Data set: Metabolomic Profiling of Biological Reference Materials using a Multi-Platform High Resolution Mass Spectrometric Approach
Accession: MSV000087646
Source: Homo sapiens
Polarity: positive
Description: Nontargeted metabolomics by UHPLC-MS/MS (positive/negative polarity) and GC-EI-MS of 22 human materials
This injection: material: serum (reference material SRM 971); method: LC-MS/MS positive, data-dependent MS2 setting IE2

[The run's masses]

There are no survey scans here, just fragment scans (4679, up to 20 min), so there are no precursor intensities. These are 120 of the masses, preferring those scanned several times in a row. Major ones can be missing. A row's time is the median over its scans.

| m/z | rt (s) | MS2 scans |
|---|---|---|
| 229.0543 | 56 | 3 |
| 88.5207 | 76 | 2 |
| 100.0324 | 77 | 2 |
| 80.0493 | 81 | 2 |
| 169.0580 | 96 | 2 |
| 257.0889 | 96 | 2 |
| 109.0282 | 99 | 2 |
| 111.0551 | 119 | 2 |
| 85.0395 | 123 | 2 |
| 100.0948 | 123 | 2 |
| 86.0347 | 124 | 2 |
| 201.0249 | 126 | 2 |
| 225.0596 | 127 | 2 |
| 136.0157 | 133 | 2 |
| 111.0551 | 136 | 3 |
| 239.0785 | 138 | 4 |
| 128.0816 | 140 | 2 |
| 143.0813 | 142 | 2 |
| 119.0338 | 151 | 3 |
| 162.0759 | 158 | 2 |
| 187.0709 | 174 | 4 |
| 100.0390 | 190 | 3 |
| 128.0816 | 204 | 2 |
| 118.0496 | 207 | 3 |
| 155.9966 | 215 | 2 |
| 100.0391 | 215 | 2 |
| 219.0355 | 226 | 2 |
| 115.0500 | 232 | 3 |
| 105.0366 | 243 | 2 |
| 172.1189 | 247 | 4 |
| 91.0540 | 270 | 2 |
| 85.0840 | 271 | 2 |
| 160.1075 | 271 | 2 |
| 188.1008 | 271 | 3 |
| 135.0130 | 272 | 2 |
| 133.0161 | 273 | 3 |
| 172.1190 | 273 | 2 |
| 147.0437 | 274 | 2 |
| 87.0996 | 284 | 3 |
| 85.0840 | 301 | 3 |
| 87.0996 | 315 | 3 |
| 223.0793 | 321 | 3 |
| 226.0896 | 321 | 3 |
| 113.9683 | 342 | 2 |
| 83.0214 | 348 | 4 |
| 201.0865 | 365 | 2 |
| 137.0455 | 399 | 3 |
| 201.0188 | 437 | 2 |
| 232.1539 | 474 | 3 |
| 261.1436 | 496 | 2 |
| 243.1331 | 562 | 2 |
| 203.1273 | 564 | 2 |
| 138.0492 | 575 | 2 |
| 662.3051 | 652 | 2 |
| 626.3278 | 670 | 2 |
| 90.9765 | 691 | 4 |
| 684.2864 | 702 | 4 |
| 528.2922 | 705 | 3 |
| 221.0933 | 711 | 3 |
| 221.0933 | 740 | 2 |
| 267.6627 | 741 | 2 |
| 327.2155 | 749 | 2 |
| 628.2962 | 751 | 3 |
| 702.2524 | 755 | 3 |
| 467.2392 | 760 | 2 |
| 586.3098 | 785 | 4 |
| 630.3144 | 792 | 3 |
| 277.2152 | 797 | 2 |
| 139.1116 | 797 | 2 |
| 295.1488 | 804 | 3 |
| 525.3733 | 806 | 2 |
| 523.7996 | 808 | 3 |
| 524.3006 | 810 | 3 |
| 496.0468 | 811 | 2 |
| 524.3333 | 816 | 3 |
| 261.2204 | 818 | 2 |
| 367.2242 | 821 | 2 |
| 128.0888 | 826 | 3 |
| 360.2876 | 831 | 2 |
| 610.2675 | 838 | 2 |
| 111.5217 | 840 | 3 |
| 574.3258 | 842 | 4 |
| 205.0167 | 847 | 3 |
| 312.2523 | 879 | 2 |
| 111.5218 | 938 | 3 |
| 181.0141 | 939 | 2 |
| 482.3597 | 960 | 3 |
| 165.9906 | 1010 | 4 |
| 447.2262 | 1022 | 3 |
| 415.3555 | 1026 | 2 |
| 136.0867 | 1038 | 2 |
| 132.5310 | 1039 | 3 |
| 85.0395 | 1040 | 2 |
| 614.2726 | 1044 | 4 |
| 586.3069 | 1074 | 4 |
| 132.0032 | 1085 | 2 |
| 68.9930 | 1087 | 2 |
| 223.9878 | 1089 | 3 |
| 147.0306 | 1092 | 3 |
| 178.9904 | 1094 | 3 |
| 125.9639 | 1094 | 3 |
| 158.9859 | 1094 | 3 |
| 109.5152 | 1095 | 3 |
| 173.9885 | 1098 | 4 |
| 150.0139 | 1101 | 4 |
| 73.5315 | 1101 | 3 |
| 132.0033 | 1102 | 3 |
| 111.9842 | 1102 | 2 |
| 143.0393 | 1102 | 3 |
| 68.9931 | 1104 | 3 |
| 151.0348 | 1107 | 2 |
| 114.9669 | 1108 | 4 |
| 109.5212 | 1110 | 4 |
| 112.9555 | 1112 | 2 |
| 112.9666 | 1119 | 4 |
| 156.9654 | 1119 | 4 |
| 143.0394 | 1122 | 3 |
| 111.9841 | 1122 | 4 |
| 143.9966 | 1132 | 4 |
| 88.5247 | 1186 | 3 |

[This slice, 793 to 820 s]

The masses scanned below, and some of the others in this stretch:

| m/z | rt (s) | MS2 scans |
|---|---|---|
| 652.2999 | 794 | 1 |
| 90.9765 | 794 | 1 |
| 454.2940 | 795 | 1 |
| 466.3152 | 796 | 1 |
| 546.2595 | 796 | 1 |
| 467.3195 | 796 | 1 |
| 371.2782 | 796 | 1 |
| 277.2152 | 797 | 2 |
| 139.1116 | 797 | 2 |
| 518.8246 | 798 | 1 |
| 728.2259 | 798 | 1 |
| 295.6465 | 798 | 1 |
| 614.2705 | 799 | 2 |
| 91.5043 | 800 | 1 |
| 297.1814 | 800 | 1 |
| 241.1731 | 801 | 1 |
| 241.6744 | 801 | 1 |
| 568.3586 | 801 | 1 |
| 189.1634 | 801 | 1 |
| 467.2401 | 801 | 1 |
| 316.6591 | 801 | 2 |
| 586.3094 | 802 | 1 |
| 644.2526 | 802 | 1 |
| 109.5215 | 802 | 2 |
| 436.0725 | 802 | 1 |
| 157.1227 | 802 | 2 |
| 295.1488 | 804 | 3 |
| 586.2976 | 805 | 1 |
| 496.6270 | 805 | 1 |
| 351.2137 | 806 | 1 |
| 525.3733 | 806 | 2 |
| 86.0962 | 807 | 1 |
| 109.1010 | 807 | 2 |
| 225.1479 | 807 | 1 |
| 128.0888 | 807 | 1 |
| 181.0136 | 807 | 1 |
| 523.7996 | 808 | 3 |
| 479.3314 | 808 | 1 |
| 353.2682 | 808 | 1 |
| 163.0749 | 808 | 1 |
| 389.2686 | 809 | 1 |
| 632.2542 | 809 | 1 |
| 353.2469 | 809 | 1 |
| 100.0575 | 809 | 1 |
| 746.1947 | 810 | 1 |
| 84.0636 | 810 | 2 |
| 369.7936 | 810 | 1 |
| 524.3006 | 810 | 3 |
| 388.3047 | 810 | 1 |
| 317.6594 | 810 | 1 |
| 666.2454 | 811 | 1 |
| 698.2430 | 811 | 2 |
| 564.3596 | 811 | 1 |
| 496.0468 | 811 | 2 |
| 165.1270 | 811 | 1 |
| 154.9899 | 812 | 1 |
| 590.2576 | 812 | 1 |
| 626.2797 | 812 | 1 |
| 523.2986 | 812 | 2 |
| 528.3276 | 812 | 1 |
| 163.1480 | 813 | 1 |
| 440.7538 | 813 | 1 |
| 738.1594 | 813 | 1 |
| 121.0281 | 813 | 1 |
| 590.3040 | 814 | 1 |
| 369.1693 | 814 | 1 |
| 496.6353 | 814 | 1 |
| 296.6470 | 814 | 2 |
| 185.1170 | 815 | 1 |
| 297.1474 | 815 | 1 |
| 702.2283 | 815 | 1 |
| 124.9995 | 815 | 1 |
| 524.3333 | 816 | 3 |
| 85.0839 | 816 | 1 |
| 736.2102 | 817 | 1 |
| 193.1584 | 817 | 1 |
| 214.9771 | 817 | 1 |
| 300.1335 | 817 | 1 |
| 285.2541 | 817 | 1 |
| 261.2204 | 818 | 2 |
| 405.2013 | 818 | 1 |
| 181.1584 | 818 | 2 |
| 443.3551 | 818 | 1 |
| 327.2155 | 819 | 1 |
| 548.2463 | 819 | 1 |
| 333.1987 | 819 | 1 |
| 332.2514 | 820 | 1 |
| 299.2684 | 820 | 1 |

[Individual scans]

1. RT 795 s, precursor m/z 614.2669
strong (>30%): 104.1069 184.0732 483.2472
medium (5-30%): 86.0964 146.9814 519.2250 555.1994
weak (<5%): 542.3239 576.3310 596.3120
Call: Low-mass fragments fit 104.1069 C5H14NO+, 86.0964 C5H12N+. Often a marker: 104.1069 (choline); isomers are possible. Formula: undetermined. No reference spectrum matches.

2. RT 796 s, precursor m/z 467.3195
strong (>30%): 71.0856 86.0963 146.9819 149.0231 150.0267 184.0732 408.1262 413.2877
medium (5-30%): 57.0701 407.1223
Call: Mass differences fit 3 H2O to 413.2877. Low-mass fragments fit 86.0963 C5H12N+, 71.0856 C5H11+, 57.0701 C4H9+. Formula: undetermined. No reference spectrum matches.

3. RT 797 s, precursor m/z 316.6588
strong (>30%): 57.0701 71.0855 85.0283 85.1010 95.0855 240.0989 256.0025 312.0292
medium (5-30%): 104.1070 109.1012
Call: Low-mass fragments fit 109.1012 C8H13+, 104.1070 C5H14NO+, 95.0855 C7H11+, 85.1010 C6H13+, 85.0283 C4H5O2+, 71.0855 C5H11+, 57.0701 C4H9+. Often a marker: 104.1070 (choline); isomers are possible. Formula: undetermined. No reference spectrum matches.

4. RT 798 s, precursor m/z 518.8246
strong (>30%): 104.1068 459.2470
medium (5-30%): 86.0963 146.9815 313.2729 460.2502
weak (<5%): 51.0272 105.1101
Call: Low-mass fragments fit 104.1068 C5H14NO+, 86.0963 C5H12N+. Often a marker: 104.1068 (choline), 86.0963 (leucine or isoleucine immonium); isomers are possible. Formula: undetermined. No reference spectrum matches.

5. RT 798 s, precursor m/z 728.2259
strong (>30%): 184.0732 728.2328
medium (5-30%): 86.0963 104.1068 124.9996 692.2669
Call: Low-mass fragments fit 104.1068 C5H14NO+, 86.0963 C5H12N+. Often a marker: 104.1068 (choline); isomers are possible. Formula: undetermined. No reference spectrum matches.

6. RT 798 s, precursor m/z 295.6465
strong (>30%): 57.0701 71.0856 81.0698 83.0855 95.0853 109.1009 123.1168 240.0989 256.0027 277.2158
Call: Low-mass fragments fit 95.0853 C7H11+, 83.0855 C6H11+, 81.0698 C6H9+, 71.0856 C5H11+, 57.0701 C4H9+. Formula: undetermined. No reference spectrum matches.

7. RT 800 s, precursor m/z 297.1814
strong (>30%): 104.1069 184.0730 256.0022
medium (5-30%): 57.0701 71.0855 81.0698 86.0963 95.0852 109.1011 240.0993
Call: Low-mass fragments fit 109.1011 C8H13+, 104.1069 C5H14NO+, 95.0852 C7H11+, 86.0963 C5H12N+, 81.0698 C6H9+, 71.0855 C5H11+, 57.0701 C4H9+. Often a marker: 104.1069 (choline); isomers are possible. Formula: undetermined. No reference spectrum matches.

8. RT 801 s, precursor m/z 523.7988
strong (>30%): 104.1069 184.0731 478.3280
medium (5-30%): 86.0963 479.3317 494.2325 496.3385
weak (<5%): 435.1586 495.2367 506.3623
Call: Low-mass fragments fit 104.1069 C5H14NO+, 86.0963 C5H12N+. Often a marker: 104.1069 (choline); isomers are possible. Formula: undetermined. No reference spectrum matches.

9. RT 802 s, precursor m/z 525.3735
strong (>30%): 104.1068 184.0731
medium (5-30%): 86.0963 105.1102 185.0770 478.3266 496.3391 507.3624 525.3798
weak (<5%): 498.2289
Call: The ion is C26H55NO7P+. Estimated probability 0.98. Class: Glycerophospholipids. What was isolated is the M+1 isotope of that ion.

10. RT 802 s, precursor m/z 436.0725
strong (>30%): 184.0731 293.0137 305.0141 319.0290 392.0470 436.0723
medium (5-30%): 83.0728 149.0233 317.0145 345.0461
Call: Formula: undetermined. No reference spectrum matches.

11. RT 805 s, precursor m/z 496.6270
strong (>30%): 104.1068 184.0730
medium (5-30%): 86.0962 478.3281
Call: Low-mass fragments fit 104.1068 C5H14NO+, 86.0962 C5H12N+. Often a marker: 104.1068 (choline); isomers are possible. Formula: undetermined. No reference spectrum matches.

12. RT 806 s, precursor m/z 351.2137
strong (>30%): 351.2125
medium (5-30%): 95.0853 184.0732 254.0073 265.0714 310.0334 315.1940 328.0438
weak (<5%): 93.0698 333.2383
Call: Mass differences fit 2 H2O to 315.1940. Low-mass fragments fit 95.0853 C7H11+, 93.0698 C7H9+. Formula: undetermined. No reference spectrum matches.

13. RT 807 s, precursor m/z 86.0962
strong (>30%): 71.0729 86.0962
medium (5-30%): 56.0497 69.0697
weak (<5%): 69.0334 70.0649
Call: Best ion formula, uncertain: C5H12N+. May be an in-source fragment. Estimated probability 0.78.
Peak assignments:
  m/z 86.0962 C5H12N+ (precursor)
  m/z 69.0697 C5H9+
  m/z 56.0497 C3H6N+

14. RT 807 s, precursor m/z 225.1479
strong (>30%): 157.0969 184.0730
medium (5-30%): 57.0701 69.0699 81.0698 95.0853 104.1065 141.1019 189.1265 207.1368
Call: Low-mass fragments fit 157.0969 C7H13N2O2+, 104.1065 C5H14NO+, 95.0853 C7H11+, 81.0698 C6H9+, 69.0699 C5H9+, 57.0701 C4H9+. Formula: undetermined. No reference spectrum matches.

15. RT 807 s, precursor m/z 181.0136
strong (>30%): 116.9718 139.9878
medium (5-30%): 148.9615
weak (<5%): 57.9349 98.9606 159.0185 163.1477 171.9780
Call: Reads as inorganic or metal-containing ion. Estimated probability 0.80.

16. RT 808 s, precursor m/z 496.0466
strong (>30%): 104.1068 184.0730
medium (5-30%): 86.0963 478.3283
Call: Low-mass fragments fit 104.1068 C5H14NO+, 86.0963 C5H12N+. Often a marker: 104.1068 (choline); isomers are possible. Formula: undetermined. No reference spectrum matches.

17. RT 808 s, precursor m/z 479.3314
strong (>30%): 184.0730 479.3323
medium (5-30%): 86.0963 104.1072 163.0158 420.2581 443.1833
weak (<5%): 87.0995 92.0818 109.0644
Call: Best ion formula, uncertain: C24H49NO6P+. What was isolated is the M+1 isotope of that ion. Estimated probability 0.56.

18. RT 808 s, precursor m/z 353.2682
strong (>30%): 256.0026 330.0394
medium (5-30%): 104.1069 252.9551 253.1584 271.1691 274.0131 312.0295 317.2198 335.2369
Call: The ion is C21H37O4+. A better scan would help confirm this. Some main peaks are unassigned, so the spectrum may be mixed.

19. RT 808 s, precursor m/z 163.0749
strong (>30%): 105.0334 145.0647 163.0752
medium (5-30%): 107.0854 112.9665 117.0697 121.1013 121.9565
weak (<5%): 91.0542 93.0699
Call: The ion is C10H11O2+. Estimated probability 1.00.
Peak assignments:
  m/z 163.0752 C10H11O2+ (precursor)
  m/z 145.0647 C10H9O+
  m/z 117.0697 C9H9+
  m/z 107.0854 C8H11+
  m/z 105.0334 C7H5O+
  m/z 93.0699 C7H9+

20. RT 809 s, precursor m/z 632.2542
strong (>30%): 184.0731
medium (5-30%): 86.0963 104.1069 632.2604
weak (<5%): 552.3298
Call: Low-mass fragments fit 104.1069 C5H14NO+, 86.0963 C5H12N+. Often a marker: 104.1069 (choline); isomers are possible. Formula: undetermined. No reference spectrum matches.

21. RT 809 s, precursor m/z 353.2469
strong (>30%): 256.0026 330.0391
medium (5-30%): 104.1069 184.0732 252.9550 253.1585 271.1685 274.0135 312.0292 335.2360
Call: The ion is C24H33O2+. A better scan would help confirm this.

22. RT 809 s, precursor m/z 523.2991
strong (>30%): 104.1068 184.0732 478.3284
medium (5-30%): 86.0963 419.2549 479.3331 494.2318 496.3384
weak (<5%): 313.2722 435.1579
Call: Low-mass fragments fit 104.1068 C5H14NO+, 86.0963 C5H12N+. Often a marker: 104.1068 (choline); isomers are possible. Formula: undetermined. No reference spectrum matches.

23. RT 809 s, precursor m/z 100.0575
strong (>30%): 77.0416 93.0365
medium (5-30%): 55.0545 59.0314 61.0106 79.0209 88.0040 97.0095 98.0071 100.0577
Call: Formula: undetermined. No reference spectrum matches.

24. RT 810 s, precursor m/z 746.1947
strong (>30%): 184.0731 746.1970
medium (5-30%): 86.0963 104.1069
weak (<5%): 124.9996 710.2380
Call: Low-mass fragments fit 104.1069 C5H14NO+, 86.0963 C5H12N+. Often a marker: 104.1069 (choline); isomers are possible. Formula: undetermined. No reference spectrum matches.

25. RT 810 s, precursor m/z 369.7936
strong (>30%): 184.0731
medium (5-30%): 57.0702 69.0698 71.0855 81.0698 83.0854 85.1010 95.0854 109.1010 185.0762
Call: Low-mass fragments fit 109.1010 C8H13+, 95.0854 C7H11+, 85.1010 C6H13+, 83.0854 C6H11+, 81.0698 C6H9+, 71.0855 C5H11+, 69.0698 C5H9+, 57.0702 C4H9+. Formula: undetermined. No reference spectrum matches.

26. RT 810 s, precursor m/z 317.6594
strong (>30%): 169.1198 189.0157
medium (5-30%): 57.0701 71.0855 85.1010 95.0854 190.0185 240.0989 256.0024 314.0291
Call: Low-mass fragments fit 95.0854 C7H11+, 85.1010 C6H13+, 71.0855 C5H11+, 57.0701 C4H9+. Formula: undetermined. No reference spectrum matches.

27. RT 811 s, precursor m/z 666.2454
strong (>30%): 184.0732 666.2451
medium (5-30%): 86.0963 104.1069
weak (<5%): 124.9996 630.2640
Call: Low-mass fragments fit 104.1069 C5H14NO+, 86.0963 C5H12N+. Often a marker: 104.1069 (choline); isomers are possible. Formula: undetermined. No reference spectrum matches.

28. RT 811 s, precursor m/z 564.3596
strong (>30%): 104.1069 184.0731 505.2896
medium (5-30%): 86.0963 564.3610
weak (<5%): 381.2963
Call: Best ion formula, uncertain: C26H56NNaO8P+. Estimated probability 0.50.
Peak assignments:
  m/z 564.3610 C26H56NNaO8P+ (precursor)
  m/z 505.2896 C23H47NaO8P+
  m/z 104.1069 C5H14NO+
  m/z 86.0963 C5H12N+

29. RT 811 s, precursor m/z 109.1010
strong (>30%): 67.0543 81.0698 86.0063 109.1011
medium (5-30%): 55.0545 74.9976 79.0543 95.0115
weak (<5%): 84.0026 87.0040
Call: Best ion formula, uncertain: C8H13+. Estimated probability 0.63.
Peak assignments:
  m/z 109.1011 C8H13+ (precursor)
  m/z 81.0698 C6H9+
  m/z 79.0543 C6H7+
  m/z 67.0543 C5H7+
  m/z 55.0545 C4H7+

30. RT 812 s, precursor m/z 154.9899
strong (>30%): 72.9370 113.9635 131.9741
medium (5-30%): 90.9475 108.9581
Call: Reads as inorganic or metal-containing ion. Estimated probability 0.80.

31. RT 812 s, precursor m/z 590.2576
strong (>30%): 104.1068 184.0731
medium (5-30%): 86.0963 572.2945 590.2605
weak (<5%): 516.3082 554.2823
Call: Low-mass fragments fit 104.1068 C5H14NO+, 86.0963 C5H12N+. Often a marker: 104.1068 (choline); isomers are possible. Formula: undetermined. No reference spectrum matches.

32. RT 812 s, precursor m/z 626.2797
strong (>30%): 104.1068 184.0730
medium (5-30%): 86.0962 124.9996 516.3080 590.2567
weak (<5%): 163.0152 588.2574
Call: Low-mass fragments fit 104.1068 C5H14NO+, 86.0962 C5H12N+. Often a marker: 104.1068 (choline); isomers are possible. Formula: undetermined. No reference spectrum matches.

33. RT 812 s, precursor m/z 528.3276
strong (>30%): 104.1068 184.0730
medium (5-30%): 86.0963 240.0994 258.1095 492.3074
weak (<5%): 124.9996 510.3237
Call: Tentatively the lipid LPC 16:0;O2 (C24H50NO9P, [M+H]+). Estimated probability 0.85.
Peak assignments:
  m/z 492.3074 C24H47NO7P+
  m/z 258.1095 C8H21NO6P+
  m/z 240.0994 C8H19NO5P+
  m/z 184.0730 C5H15NO4P+
  m/z 124.9996 C2H6O4P+
  m/z 104.1068 C5H14NO+
  m/z 86.0963 C5H12N+

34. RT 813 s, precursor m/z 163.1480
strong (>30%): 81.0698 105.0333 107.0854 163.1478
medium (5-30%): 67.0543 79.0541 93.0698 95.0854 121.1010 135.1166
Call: The ion is C12H19+. Estimated probability 0.99.
Peak assignments:
  m/z 163.1478 C12H19+ (precursor)
  m/z 135.1166 C10H15+
  m/z 121.1010 C9H13+
  m/z 107.0854 C8H11+
  m/z 95.0854 C7H11+
  m/z 93.0698 C7H9+
  m/z 81.0698 C6H9+
  m/z 79.0541 C6H7+
  m/z 67.0543 C5H7+

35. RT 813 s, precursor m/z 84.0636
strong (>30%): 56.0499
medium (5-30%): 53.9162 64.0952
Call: Ion C4H7N2+, likely [M+H]+ of C4H6N2; structure open. What was isolated is the M+1 isotope of that ion. Estimated probability 0.83.

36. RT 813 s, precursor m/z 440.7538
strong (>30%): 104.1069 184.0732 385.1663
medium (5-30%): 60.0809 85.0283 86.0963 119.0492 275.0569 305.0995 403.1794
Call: Low-mass fragments fit 104.1069 C5H14NO+, 86.0963 C5H12N+, 85.0283 C4H5O2+, 60.0809 C3H10N+. Often a marker: 104.1069 (choline), 85.0283 (the acylcarnitine marker); isomers are possible. Formula: undetermined. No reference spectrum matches.

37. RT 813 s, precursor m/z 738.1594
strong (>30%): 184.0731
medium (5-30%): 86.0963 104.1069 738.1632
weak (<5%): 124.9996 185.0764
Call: Low-mass fragments fit 104.1069 C5H14NO+, 86.0963 C5H12N+. Often a marker: 104.1069 (choline); isomers are possible. Formula: undetermined. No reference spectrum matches.

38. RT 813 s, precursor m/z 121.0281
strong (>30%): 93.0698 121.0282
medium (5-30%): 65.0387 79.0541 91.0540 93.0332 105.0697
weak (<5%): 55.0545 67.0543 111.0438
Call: The ion is C7H5O2+.

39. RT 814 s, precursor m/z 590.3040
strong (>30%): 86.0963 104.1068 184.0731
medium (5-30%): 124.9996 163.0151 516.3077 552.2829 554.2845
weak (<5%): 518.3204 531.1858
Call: Low-mass fragments fit 104.1068 C5H14NO+, 86.0963 C5H12N+. Often a marker: 104.1068 (choline); isomers are possible. Formula: undetermined. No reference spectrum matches.

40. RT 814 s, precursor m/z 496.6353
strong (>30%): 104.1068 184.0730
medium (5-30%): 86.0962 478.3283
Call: Low-mass fragments fit 104.1068 C5H14NO+, 86.0962 C5H12N+. Often a marker: 104.1068 (choline); isomers are possible. Formula: undetermined. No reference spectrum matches.

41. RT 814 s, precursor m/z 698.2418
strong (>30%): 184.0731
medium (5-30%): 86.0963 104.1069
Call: Ranked ion formulas (unconfirmed): C28H45NO17P+, score 0.61. Assuming C28H45NO17P+: fragment formulas: 184.0731 C5H15NO4P+, 104.1069 C5H14NO+, 86.0963 C5H12N+. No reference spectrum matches.

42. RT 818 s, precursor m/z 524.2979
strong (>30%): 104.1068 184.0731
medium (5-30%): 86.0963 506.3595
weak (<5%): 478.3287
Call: Likely the lipid LPS 18:1 (C24H46NO9P, [M+H]+). A better scan would help confirm this. Estimated probability 0.84.
Peak assignments:
  m/z 184.0731 C5H15NO4P+
  m/z 104.1068 C5H14NO+
  m/z 86.0963 C5H12N+

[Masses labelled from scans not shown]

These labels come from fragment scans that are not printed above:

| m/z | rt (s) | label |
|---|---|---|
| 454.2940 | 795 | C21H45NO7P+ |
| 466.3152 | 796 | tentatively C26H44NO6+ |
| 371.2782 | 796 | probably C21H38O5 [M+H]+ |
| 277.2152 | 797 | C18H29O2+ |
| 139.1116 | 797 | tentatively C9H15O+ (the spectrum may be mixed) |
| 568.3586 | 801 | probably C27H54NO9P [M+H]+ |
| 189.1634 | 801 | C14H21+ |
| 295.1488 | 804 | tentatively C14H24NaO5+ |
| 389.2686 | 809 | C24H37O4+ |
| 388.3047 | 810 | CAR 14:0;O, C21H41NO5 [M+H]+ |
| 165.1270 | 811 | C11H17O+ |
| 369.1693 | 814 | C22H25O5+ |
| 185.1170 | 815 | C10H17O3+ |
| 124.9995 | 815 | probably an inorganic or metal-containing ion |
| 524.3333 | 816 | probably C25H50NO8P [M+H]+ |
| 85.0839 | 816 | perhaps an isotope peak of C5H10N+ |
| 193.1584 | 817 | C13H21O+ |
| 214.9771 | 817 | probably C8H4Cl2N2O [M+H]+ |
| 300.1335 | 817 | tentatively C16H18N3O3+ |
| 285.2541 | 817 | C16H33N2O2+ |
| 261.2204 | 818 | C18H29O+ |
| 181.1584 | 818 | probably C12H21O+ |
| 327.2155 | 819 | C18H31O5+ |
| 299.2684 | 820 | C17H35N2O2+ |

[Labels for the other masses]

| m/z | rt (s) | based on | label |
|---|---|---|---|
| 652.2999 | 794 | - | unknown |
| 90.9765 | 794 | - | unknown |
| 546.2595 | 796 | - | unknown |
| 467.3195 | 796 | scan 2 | unknown |
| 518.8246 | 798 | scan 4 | unknown |
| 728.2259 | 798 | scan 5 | unknown |
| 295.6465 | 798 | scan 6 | unknown |
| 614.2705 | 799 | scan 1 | unknown |
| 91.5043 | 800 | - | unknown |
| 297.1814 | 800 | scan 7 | unknown |
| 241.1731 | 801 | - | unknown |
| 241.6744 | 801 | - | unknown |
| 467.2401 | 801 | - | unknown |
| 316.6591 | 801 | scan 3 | unknown |
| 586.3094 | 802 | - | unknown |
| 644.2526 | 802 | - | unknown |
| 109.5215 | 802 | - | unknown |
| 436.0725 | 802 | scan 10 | unknown |
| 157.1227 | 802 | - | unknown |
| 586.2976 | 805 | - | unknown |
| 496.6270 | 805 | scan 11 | unknown |
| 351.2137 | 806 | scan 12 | unknown |
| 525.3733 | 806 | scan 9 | perhaps an isotope peak of C26H55NO7P+ |
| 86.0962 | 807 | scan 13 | tentatively C5H12N+ |
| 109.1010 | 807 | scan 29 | tentatively C8H13+ |
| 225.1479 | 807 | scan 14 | unknown |
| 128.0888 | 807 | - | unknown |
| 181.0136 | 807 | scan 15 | probably an inorganic or metal-containing ion |
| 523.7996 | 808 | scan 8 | unknown |
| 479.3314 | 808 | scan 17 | perhaps an isotope peak of C24H49NO6P+ |
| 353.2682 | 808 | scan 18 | probably C21H37O4+ (the spectrum may be mixed) |
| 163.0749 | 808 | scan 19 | C10H11O2+ |
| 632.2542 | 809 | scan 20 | unknown |
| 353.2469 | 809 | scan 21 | probably C24H33O2+ |
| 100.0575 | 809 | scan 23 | unknown |
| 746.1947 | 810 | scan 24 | unknown |
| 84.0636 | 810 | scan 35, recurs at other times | perhaps an isotope peak of C4H7N2+ (perhaps background, or a peak's tail) |
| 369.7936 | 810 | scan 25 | unknown |
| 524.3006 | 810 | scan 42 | likely LPS 18:1, C24H46NO9P [M+H]+ |
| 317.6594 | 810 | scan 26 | unknown |
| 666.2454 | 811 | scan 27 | unknown |
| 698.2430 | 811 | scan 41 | unknown |
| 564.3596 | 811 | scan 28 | tentatively C26H56NNaO8P+ |
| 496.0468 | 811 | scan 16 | unknown |
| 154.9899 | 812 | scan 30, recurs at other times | probably an inorganic or metal-containing ion (perhaps background, or a peak's tail) |
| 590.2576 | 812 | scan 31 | unknown |
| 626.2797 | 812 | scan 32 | unknown |
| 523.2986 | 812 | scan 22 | unknown |
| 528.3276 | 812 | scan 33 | tentatively LPC 16:0;O2, C24H50NO9P [M+H]+ |
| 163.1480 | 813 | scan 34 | C12H19+ |
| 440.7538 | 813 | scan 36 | unknown |
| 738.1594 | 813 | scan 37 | unknown |
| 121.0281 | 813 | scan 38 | probably C7H5O2+ |
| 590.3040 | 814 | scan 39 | unknown |
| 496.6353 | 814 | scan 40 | unknown |
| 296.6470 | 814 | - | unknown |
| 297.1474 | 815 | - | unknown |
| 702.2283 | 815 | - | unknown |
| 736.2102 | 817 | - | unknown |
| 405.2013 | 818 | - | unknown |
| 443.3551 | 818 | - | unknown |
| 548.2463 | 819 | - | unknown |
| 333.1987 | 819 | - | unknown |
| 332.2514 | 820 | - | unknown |